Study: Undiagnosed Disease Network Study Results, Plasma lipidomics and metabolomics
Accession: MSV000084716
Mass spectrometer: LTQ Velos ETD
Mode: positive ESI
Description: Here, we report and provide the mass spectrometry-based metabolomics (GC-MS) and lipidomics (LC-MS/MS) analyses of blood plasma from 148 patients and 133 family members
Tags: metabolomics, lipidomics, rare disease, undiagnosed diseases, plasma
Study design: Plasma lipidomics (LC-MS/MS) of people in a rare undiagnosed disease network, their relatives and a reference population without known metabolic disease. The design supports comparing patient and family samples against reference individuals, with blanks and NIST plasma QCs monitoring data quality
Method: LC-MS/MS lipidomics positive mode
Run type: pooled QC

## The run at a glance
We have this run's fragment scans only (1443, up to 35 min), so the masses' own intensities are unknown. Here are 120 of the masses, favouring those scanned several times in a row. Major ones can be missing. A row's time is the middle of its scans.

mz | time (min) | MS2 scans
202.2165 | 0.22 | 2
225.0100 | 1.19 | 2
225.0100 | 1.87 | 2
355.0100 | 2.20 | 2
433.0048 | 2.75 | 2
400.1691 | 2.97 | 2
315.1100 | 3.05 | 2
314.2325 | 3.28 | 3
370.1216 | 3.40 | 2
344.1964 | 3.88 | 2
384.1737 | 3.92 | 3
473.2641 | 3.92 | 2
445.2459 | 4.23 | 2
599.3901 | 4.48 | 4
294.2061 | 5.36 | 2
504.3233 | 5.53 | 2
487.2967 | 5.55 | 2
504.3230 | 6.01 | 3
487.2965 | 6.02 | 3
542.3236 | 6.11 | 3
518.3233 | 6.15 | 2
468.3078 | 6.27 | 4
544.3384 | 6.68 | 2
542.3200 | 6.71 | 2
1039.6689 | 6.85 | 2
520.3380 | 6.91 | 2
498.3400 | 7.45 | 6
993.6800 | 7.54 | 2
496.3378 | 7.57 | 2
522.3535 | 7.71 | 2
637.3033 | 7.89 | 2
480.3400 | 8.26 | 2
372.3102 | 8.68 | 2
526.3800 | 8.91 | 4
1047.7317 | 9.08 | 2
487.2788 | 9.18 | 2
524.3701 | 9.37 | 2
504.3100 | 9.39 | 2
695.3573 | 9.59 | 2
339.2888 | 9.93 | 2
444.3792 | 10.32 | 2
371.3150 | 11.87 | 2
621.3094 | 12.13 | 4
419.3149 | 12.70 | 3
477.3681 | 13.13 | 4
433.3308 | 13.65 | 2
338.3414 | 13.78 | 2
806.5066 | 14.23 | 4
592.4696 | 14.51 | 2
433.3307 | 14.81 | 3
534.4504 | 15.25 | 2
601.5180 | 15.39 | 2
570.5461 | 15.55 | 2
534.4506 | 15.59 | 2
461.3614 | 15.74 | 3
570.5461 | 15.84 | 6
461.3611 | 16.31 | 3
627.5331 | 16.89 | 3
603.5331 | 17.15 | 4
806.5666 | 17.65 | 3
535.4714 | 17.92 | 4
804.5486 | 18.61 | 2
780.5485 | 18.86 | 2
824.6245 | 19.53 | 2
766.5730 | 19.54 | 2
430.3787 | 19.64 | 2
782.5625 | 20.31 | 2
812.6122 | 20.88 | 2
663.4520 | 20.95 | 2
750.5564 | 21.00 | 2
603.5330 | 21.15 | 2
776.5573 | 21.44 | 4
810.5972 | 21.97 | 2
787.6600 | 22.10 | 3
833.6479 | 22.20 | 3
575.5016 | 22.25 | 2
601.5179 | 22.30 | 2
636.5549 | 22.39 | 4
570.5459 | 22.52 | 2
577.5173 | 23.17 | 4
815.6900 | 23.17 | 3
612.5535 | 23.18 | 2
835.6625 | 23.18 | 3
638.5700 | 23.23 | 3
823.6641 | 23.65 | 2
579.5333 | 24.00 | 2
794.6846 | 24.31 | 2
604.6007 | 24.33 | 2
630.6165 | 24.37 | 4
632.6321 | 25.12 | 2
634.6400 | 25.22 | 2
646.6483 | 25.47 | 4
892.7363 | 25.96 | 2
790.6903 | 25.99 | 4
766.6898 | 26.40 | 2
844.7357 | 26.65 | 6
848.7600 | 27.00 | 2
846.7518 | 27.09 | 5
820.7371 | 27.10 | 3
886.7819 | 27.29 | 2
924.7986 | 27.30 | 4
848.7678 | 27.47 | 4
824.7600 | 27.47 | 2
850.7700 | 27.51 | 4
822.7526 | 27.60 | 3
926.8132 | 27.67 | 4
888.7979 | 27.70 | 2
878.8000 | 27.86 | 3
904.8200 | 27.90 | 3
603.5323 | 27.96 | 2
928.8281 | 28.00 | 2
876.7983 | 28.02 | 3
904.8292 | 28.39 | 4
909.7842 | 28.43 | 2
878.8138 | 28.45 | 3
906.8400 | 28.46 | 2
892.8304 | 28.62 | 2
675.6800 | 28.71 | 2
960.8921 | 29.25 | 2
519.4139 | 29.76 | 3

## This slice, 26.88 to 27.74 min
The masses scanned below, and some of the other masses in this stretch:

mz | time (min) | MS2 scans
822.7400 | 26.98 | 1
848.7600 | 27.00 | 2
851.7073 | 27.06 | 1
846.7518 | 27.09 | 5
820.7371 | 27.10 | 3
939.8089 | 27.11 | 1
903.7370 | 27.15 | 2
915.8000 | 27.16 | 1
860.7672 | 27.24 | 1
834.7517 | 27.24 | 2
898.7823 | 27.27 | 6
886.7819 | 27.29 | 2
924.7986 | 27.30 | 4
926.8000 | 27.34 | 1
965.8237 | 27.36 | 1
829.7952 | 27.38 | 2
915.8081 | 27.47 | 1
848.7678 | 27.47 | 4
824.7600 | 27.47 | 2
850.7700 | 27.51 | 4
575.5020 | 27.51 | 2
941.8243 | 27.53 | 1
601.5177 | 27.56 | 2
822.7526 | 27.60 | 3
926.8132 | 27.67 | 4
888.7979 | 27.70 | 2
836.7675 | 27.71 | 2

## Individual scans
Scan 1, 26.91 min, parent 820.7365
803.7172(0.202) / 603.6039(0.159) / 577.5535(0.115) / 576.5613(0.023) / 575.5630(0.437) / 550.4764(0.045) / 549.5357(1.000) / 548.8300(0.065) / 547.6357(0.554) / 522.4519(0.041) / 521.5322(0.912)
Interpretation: Ion formula probably C51H98NO6+. This scan alone may not settle the call.

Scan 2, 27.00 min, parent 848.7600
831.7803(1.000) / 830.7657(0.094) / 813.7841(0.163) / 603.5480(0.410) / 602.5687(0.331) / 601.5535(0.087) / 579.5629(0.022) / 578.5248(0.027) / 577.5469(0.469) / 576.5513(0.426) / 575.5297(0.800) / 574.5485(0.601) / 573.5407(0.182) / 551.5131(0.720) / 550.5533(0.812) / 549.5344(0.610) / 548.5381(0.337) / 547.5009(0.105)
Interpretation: Ion formula probably C53H100NO6+. What was isolated is the M+2 isotope of that ion.

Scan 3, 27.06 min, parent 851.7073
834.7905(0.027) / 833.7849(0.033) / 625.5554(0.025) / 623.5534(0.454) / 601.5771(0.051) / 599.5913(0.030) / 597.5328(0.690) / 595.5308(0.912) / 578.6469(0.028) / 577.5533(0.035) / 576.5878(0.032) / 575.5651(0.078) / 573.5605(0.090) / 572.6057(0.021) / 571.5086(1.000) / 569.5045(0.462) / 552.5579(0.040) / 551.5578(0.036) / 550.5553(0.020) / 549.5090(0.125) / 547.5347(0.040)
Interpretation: Ion C53H96NaO6+, likely [M+Na]+ of C53H96O6; structure open. Class: Glycerolipids. This scan alone may not settle the call.
Peak assignments: 595.5308 = C37H71O5+; 601.5771 = C37H77O5+

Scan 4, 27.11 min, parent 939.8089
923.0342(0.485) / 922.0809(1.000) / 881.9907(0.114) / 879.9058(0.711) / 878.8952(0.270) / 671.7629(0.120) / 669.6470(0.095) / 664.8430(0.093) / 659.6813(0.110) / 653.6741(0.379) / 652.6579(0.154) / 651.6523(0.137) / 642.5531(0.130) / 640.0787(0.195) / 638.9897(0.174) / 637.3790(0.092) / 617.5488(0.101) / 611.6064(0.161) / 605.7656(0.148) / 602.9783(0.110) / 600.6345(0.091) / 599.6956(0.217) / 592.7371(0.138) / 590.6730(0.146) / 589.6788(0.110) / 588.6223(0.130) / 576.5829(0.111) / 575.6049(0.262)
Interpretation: Ion formula probably C59H107N2O6+. This ion alone may not settle the call.

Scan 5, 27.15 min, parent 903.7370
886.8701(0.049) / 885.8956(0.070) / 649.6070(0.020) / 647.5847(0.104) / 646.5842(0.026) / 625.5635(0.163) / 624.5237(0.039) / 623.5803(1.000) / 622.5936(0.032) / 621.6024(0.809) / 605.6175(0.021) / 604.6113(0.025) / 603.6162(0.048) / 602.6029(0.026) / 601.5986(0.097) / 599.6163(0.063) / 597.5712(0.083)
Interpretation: Composition C57H100NaO6+; not identified further. This scan alone may not settle the call.

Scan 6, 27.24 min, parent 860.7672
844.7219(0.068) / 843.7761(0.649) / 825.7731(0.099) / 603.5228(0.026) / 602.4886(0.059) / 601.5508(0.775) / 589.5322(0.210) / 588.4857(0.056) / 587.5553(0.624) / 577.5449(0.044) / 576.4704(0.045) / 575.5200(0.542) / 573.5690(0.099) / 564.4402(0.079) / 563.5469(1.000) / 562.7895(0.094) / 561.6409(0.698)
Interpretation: Ion formula probably C54H102NO6+.

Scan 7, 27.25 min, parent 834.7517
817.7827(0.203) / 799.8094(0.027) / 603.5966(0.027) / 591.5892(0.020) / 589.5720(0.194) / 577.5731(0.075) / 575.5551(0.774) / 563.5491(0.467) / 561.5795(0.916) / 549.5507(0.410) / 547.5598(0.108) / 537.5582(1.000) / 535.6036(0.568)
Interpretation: Ion formula probably C52H100NO6+.

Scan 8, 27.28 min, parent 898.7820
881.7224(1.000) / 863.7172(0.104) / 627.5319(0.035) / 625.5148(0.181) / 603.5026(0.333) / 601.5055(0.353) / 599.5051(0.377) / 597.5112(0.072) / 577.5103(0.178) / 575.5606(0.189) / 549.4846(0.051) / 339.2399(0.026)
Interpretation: Ion formula probably C57H104NO6+.

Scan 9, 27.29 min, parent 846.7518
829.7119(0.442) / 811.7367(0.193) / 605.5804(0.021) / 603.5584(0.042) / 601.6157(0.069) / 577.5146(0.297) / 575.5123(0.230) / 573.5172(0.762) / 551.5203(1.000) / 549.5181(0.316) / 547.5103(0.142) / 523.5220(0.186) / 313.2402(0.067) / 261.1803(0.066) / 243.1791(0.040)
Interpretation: This mass peaks at the same time as that of scan 3, and the two masses fit one molecule, C53H96O6, as [M+Na]+ there and [M+NH4]+ here. The ion is then C53H100NO6+.

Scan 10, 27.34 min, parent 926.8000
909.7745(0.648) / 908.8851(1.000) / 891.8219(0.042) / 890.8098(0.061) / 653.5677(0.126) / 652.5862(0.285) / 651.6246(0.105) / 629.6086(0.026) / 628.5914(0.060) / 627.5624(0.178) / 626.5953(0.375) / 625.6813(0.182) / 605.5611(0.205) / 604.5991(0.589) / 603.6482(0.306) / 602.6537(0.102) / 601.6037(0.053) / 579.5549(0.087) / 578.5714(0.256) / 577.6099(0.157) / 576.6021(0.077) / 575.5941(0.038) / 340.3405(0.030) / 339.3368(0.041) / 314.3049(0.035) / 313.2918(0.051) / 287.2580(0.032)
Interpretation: Ion formula probably C59H106NO6+. What was isolated is the M+2 isotope of that ion.

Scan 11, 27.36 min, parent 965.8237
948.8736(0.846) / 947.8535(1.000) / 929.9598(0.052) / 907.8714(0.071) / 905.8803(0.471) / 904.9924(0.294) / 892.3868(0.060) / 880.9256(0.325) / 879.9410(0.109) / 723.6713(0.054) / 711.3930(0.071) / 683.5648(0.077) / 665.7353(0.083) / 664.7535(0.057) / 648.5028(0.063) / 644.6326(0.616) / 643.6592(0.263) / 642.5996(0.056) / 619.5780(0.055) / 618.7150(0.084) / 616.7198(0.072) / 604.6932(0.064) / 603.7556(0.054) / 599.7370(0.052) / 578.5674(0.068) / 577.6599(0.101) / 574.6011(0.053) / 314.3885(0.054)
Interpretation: Ion formula probably C61H109N2O6+. This ion alone may not settle the call. Much of the strong signal is not assigned to this ion.

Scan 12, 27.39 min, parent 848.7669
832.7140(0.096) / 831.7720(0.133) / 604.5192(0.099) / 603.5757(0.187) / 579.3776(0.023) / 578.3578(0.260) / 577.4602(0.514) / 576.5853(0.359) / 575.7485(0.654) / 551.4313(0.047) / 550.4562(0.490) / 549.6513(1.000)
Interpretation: Ion formula probably C53H102NO6+. This scan alone may not settle the call.

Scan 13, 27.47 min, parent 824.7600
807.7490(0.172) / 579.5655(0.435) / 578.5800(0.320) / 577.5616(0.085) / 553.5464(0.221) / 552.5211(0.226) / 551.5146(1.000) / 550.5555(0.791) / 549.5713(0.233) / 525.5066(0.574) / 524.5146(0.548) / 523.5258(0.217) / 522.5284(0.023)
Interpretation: Ion formula probably C51H100NO6+. What was isolated is the M+2 isotope of that ion.

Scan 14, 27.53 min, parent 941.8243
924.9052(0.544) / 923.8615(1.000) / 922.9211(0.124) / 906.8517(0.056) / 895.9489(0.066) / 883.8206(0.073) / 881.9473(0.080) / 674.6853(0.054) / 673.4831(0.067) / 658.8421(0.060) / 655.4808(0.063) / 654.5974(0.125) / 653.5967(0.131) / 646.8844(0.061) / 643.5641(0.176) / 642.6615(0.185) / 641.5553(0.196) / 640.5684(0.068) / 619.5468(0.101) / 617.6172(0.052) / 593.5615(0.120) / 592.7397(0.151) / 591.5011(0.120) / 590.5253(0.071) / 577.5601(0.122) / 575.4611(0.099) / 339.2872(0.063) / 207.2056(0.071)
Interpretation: Composition C59H109N2O6+; not identified further. This ion alone may not settle the call.

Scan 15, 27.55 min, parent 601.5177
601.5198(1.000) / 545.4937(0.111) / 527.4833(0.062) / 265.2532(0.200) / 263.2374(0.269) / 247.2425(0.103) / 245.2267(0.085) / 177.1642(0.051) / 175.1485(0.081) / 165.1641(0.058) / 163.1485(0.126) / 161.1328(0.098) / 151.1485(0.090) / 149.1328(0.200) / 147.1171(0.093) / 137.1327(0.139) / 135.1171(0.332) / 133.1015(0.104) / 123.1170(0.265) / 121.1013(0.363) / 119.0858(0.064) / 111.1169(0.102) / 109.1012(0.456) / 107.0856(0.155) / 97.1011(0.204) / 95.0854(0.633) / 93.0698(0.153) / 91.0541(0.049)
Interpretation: Ion C39H69O4+, likely [M+H-H2O]+ of C39H70O5; structure open.
Peak assignments: 91.0541 = C7H7+; 93.0698 = C7H9+; 95.0854 = C7H11+; 97.1011 = C7H13+; 107.0856 = C8H11+; 109.1012 = C8H13+; 111.1169 = C8H15+; 119.0858 = C9H11+; 121.1013 = C9H13+; 123.1170 = C9H15+; 133.1015 = C10H13+; 135.1171 = C10H15+; 137.1327 = C10H17+; 147.1171 = C11H15+; 149.1328 = C11H17+; 151.1485 = C11H19+; 161.1328 = C12H17+; 163.1485 = C12H19+; 165.1641 = C12H21+; 175.1485 = C13H19+; 177.1642 = C13H21+; 245.2267 = C18H29+; 247.2425 = C18H31+; 263.2374 = C18H31O+; 265.2532 = C18H33O+; 527.4833 = C36H63O2+; 545.4937 = C36H65O3+; 601.5198 = precursor

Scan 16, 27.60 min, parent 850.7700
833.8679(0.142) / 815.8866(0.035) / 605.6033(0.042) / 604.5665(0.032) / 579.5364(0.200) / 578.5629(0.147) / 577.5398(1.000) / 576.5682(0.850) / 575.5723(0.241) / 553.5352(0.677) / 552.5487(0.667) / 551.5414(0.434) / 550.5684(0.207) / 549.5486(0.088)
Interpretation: Ion formula probably C53H102NO6+. What was isolated is the M+2 isotope of that ion.

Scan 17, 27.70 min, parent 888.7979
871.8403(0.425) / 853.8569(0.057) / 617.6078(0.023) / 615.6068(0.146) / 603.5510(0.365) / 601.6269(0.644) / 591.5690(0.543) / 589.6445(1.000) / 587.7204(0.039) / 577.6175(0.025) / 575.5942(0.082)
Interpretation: Ion formula probably C56H106NO6+. This scan alone may not settle the call.

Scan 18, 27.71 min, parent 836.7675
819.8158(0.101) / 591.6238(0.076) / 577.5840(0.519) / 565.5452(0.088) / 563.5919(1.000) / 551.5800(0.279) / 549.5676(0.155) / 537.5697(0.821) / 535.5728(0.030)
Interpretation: Ion formula probably C52H102NO6+. This scan alone may not settle the call.

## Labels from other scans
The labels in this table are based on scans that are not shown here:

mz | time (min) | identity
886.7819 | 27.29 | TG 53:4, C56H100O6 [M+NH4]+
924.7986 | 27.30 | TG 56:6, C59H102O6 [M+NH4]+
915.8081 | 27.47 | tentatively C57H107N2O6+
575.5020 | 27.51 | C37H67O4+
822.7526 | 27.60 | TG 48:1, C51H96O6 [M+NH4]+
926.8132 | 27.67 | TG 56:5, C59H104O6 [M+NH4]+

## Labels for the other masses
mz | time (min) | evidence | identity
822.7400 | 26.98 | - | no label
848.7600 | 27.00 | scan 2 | perhaps an isotope peak of C53H100NO6+
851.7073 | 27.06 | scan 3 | probably C53H96O6 [M+Na]+
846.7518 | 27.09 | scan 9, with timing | probably [M+NH4]+ of the molecule that gives 851.7073 (C53H96O6)
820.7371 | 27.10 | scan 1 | tentatively C51H98NO6+
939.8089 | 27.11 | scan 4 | tentatively C59H107N2O6+
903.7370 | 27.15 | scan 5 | probably C57H100NaO6+
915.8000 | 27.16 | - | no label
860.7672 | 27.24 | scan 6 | tentatively C54H102NO6+
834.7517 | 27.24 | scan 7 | tentatively C52H100NO6+
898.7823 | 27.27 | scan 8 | tentatively C57H104NO6+
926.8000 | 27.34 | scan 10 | perhaps an isotope peak of C59H106NO6+
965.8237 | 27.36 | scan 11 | tentatively C61H109N2O6+ (the spectrum may be mixed)
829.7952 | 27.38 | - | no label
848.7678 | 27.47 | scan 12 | tentatively C53H102NO6+
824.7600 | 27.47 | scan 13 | perhaps an isotope peak of C51H100NO6+
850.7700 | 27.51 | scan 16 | perhaps an isotope peak of C53H102NO6+
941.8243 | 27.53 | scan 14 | probably C59H109N2O6+
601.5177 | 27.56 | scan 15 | probably C39H70O5 [M+H-H2O]+
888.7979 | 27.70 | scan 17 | tentatively C56H106NO6+
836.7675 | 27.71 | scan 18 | tentatively C52H102NO6+

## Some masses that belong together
- At 27.06 min, 2 masses probably come from one molecule, C53H96O6: 851.7073 [M+Na]+ and 846.7518 [M+NH4]+.